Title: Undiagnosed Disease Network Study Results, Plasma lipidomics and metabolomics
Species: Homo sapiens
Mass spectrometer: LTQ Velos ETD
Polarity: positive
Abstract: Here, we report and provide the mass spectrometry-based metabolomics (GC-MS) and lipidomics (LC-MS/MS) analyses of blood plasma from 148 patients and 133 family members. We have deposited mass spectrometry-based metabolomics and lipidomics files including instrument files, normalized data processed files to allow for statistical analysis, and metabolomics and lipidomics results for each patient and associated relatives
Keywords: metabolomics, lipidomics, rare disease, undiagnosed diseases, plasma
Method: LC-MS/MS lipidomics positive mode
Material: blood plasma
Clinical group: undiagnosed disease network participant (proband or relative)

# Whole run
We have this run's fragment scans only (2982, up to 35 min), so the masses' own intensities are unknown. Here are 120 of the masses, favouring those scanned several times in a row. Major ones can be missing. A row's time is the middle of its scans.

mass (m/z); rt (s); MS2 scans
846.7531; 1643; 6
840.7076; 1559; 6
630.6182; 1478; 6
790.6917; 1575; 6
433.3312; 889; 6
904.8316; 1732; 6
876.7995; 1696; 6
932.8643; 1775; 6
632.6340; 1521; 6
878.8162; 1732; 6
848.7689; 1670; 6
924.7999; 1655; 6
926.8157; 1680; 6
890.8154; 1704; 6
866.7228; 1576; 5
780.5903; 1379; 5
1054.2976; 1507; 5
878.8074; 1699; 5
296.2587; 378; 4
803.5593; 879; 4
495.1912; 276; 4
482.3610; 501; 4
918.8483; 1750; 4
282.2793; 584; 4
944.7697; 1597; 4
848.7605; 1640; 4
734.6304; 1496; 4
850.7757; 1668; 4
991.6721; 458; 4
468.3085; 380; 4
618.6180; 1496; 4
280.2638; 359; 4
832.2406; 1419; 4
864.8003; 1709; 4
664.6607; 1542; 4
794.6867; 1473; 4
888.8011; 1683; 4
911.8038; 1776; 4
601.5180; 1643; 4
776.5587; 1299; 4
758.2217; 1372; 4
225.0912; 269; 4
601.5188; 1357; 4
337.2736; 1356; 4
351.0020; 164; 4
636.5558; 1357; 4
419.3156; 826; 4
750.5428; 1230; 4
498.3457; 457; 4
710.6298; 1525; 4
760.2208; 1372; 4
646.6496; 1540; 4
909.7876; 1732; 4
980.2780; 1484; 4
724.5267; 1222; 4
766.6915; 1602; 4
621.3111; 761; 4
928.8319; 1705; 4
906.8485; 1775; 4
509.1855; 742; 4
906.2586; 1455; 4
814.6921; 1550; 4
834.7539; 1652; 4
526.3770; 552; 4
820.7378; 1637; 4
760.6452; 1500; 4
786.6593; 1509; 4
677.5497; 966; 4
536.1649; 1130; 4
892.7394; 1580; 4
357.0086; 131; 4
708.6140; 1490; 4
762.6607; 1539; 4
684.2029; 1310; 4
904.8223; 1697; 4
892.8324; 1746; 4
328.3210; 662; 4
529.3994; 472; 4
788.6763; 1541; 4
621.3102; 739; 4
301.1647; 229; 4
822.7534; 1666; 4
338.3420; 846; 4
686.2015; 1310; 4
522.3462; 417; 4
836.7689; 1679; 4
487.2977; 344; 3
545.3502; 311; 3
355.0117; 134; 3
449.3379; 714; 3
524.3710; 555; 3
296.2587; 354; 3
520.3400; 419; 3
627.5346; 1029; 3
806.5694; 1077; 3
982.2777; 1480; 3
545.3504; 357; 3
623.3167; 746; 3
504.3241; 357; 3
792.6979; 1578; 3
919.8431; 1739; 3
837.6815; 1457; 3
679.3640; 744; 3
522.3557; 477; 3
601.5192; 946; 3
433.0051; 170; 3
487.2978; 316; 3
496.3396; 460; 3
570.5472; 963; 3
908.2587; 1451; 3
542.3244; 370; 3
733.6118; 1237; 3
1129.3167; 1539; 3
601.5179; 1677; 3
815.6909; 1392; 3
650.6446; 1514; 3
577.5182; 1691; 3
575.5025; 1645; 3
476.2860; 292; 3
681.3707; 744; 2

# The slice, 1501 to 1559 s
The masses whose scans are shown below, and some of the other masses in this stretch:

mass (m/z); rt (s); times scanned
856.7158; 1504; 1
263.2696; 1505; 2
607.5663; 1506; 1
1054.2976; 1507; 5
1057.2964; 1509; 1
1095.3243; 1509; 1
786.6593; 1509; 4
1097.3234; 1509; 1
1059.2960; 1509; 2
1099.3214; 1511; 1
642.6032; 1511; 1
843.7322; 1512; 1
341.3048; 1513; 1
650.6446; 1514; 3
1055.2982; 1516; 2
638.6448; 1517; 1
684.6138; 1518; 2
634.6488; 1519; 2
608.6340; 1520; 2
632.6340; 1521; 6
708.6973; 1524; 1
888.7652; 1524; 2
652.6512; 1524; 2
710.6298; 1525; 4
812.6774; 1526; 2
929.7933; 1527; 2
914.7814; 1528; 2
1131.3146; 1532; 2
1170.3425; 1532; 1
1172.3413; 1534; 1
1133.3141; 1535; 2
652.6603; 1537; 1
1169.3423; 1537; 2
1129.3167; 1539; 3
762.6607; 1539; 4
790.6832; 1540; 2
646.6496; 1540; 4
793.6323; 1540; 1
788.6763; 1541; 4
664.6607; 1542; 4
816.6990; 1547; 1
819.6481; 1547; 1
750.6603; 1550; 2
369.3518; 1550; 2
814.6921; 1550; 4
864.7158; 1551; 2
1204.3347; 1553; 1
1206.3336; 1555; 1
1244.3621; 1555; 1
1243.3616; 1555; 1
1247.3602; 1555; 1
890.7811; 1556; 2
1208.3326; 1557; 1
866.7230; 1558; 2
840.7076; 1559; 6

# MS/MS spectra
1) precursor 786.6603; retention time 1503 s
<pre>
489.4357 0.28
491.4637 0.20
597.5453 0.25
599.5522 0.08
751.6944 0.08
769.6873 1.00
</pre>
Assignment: Ion formula probably C49H88NO6+. Some main peaks are unassigned, so the spectrum may be mixed.

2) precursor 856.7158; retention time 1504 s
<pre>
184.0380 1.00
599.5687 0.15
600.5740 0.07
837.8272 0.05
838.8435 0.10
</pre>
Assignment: Likely formula C50H98NO7P ([M+H]+, ion C50H99NO7P+). A better scan would help confirm this.
Fragment ions: m/z 184.0380 C4H11NO5P+

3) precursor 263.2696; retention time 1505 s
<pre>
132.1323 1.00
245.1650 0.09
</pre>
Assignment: Ion formula probably C14H35N2O2+. A better scan would help confirm this. Some main peaks are unassigned, so the spectrum may be mixed.

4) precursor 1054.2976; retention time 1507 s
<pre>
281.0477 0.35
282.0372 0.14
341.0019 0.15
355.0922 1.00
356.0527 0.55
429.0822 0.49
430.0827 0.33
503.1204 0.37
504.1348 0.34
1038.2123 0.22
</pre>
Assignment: Reads as siloxane background ion. A better scan would help confirm this.

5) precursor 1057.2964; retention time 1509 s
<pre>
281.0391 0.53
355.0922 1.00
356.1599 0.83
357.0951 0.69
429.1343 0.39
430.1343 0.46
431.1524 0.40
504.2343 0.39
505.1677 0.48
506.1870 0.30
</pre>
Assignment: Reads as siloxane background ion. A better scan would help confirm this.

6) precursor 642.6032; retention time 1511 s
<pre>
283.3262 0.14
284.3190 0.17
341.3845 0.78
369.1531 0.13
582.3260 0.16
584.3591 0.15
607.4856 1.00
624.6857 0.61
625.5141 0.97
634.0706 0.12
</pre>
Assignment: Ion formula probably C39H80NO5+.

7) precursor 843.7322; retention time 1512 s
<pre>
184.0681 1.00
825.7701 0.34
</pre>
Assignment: Composition C49H100N2O6P+; not identified further. A better scan would help confirm this.

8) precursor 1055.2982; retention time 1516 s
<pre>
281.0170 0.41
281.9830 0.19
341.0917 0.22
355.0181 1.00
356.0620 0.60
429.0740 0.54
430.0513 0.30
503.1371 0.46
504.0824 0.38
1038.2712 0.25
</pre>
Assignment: Reads as siloxane background ion. A better scan would help confirm this.

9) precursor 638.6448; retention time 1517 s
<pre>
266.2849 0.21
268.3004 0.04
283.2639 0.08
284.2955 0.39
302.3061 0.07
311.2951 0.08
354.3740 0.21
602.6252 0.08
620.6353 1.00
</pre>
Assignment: Likely the lipid Cer 41:0;O2 (C41H83NO3, [M+H]+).
Fragment ions: m/z 620.6353 C41H82NO2+ (loss of H2O) | m/z 602.6252 C41H80NO+ (loss of 2 H2O) | m/z 354.3740 C23H48NO+ | m/z 311.2951 C20H39O2+ | m/z 302.3061 C18H40NO2+ | m/z 284.2955 C18H38NO+ | m/z 283.2639 C18H35O2+ | m/z 268.3004 C18H38N+ | m/z 266.2849 C18H36N+

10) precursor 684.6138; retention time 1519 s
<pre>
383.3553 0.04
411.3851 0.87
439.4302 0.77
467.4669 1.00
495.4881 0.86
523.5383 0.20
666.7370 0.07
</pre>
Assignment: Ion formula probably C41H82NO6+. A better scan would help confirm this.

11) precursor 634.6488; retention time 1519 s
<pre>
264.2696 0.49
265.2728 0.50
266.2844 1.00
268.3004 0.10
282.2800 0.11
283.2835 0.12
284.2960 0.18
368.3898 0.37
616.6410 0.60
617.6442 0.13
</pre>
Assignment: Ion formula probably C42H84NO2+. A better scan would help confirm this.
Fragment ions: m/z 616.6410 C42H82NO+ (loss of H2O) | m/z 368.3898 C24H50NO+ | m/z 284.2960 C18H38NO+ | m/z 282.2800 C18H36NO+ | m/z 268.3004 C18H38N+ | m/z 266.2844 C18H36N+ | m/z 264.2696 C18H34N+
Structure candidates for C42H83NO2 [M+H]+, most likely first: 0.20 N-[(2S,3R)-3-hydroxyoctadecan-2-yl]tetracos-15-enamide, CCCCCCCCC=CCCCCCCCCCCCCCC(=O)NC(C)C(O)CCCCCCCCCCCCCCC | 0.80 other

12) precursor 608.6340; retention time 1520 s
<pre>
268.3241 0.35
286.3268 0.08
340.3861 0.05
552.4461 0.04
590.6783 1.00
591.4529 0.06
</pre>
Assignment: Ion formula probably C40H82NO2+. Some main peaks are unassigned, so the spectrum may be mixed.

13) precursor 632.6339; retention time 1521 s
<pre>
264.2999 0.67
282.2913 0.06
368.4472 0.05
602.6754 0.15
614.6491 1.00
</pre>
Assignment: Ion formula probably C42H82NO2+. A better scan would help confirm this. Some main peaks are unassigned, so the spectrum may be mixed.

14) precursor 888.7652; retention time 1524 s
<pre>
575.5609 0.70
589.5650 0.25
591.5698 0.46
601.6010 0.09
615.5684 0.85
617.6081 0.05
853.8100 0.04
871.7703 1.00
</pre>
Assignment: Composition C55H102NO7+; not identified further. A better scan would help confirm this.

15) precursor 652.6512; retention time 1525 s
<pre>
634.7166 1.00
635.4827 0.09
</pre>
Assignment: Ion formula probably C42H84NO3+. What was isolated is the M+2 isotope of that ion.

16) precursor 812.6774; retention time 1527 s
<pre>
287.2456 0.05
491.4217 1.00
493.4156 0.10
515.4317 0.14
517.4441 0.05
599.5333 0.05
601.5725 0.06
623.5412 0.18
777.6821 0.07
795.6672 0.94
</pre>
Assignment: Composition C51H90NO6+; not identified further. A better scan would help confirm this.

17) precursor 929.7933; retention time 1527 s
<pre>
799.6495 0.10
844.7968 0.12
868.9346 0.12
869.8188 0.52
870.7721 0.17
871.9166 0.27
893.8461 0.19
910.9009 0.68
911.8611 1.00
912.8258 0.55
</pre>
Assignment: Ion formula probably C57H105N2O7+. This ion alone may not settle the call.

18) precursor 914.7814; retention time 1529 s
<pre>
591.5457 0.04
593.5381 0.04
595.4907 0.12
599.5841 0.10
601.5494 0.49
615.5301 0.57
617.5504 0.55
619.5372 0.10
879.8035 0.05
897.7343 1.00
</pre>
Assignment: Composition C57H104NO7+; not identified further. A better scan would help confirm this.

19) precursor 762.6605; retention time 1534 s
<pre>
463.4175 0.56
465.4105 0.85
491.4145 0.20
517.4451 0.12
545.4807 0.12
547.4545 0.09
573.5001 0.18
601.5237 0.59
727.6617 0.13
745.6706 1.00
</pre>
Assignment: Ion formula probably C47H88NO6+.

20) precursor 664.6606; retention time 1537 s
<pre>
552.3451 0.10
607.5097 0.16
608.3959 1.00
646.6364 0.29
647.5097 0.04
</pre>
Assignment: Composition C43H86NO3+; not identified further. A better scan would help confirm this. Some main peaks are unassigned, so the spectrum may be mixed.

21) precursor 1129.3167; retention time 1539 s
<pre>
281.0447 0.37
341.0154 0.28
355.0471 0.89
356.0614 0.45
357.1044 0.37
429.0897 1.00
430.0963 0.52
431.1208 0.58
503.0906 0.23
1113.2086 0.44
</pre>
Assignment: Reads as siloxane background ion. A better scan would help confirm this.

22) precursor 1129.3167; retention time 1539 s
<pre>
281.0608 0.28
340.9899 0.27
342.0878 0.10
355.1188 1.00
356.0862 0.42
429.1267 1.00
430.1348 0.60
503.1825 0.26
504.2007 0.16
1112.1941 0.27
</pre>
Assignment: Reads as siloxane background ion. A better scan would help confirm this.

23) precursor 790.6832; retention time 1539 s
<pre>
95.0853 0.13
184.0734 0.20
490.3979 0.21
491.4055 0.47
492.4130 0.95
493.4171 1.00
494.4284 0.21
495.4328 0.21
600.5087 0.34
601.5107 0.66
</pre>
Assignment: Ion formula probably C49H90NO6+. What was isolated is the M+2 isotope of that ion.

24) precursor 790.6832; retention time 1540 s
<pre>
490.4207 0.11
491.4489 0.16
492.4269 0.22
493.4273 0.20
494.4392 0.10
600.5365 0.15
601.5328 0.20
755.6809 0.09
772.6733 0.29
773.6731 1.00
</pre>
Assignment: Ion formula probably C49H90NO6+. What was isolated is the M+2 isotope of that ion.

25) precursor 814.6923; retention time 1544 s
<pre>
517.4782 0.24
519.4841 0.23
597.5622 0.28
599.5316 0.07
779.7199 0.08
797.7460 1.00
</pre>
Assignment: Ion formula probably C51H92NO6+. Some main peaks are unassigned, so the spectrum may be mixed.

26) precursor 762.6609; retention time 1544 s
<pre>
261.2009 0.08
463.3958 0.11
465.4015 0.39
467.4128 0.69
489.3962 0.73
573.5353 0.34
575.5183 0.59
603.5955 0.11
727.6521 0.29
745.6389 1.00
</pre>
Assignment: Ion formula probably C47H88NO6+.

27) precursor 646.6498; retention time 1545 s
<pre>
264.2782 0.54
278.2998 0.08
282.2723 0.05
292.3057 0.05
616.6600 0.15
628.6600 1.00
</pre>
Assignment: Ion formula probably C43H84NO2+. A better scan would help confirm this. Some main peaks are unassigned, so the spectrum may be mixed.

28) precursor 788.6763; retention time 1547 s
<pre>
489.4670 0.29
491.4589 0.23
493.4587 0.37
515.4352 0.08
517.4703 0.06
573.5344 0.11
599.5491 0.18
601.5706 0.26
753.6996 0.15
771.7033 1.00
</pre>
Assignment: Composition C49H90NO6+; not identified further. A better scan would help confirm this.

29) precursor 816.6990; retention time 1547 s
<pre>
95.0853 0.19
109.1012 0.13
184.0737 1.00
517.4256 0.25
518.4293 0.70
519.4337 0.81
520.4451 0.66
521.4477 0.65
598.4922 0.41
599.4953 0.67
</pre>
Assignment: Small ions: 109.1012 C8H13+, 95.0853 C7H11+. No formula scored well. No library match.

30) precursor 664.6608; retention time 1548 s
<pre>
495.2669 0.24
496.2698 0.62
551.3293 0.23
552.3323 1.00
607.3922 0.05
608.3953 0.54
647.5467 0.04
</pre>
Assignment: Ion formula probably C43H86NO3+. Some main peaks are unassigned, so the spectrum may be mixed.

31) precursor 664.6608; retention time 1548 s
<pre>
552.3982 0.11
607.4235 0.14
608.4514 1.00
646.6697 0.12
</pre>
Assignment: Composition C43H86NO3+; not identified further. A better scan would help confirm this. Some main peaks are unassigned, so the spectrum may be mixed.

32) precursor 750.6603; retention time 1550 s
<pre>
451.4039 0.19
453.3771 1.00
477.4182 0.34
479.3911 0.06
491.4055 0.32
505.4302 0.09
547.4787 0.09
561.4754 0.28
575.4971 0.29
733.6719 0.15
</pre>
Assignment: Ion formula probably C46H88NO6+. A better scan would help confirm this.

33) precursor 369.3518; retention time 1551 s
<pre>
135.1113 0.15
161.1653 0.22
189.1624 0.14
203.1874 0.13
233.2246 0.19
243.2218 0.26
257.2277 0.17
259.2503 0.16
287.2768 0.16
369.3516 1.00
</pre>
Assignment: Ion formula probably C27H45+. A better scan would help confirm this.

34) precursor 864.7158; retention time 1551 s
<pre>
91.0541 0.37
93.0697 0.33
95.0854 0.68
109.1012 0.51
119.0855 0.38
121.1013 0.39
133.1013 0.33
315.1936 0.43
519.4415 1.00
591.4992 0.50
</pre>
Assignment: Small ions: 133.1013 C10H13+, 121.1013 C9H13+, 119.0855 C9H11+, 109.1012 C8H13+, 95.0854 C7H11+, 93.0697 C7H9+, 91.0541 C7H7+. Commonly read as 91.0541 (benzyl or tropylium), though other structures fit. No formula scored well. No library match.

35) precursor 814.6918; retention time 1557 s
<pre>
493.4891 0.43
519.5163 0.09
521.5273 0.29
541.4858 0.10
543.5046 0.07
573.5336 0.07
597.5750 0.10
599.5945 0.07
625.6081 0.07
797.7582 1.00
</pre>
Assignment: Ion formula probably C51H92NO6+. Some main peaks are unassigned, so the spectrum may be mixed.

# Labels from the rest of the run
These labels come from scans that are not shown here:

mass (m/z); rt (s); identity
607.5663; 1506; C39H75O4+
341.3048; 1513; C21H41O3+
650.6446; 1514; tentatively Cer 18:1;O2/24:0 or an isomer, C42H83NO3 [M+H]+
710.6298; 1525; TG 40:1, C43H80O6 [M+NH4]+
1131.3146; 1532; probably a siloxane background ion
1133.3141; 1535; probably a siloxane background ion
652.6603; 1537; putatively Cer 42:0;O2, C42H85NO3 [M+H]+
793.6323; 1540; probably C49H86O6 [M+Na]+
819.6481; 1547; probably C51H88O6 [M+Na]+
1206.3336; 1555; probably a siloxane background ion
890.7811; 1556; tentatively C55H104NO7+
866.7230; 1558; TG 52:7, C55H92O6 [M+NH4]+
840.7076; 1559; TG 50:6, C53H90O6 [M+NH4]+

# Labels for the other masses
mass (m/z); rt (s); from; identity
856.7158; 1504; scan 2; probably C50H98NO7P [M+H]+
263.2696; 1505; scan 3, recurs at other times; tentatively C14H35N2O2+ (the spectrum may be mixed) (perhaps background, or a peak's tail)
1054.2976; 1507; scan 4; probably a siloxane background ion
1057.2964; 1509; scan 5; probably a siloxane background ion
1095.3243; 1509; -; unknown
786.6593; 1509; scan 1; tentatively C49H88NO6+ (the spectrum may be mixed)
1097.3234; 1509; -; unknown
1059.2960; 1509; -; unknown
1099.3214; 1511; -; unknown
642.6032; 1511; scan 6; tentatively C39H80NO5+
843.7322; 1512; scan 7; probably C49H100N2O6P+
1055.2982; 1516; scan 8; probably a siloxane background ion
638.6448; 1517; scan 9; likely Cer 41:0;O2, C41H83NO3 [M+H]+
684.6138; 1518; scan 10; tentatively C41H82NO6+
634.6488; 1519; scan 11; tentatively C42H84NO2+
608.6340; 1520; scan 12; tentatively C40H82NO2+ (the spectrum may be mixed)
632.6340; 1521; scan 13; tentatively C42H82NO2+ (the spectrum may be mixed)
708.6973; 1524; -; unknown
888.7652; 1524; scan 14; probably C55H102NO7+
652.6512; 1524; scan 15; perhaps an isotope peak of C42H84NO3+
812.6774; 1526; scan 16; probably C51H90NO6+
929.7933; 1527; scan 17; tentatively C57H105N2O7+
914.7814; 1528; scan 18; probably C57H104NO7+
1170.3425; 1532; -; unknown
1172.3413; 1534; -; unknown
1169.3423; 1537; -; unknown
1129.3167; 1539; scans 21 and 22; probably a siloxane background ion
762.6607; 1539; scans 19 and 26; tentatively C47H88NO6+
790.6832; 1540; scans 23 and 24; perhaps an isotope peak of C49H90NO6+
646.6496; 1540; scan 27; tentatively C43H84NO2+ (the spectrum may be mixed)
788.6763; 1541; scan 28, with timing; probably [M+NH4]+ of the molecule that gives 793.6323 (C49H86O6)
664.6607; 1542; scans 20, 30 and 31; probably C43H86NO3+ (the spectrum may be mixed)
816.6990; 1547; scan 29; unknown
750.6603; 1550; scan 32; tentatively C46H88NO6+
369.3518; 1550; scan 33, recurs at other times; tentatively C27H45+ (perhaps background, or a peak's tail)
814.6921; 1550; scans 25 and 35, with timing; probably [M+NH4]+ of the molecule that gives 819.6481 (C51H88O6)
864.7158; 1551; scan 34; unknown
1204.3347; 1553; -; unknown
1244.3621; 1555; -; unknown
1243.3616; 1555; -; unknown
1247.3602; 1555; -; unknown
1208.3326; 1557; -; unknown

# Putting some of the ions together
- At 1540 s, 2 masses probably come from one molecule, C49H86O6: 793.6323 [M+Na]+ and 788.6763 [M+NH4]+.
- At 1547 s, 2 masses probably come from one molecule, C51H88O6: 819.6481 [M+Na]+ and 814.6921 [M+NH4]+.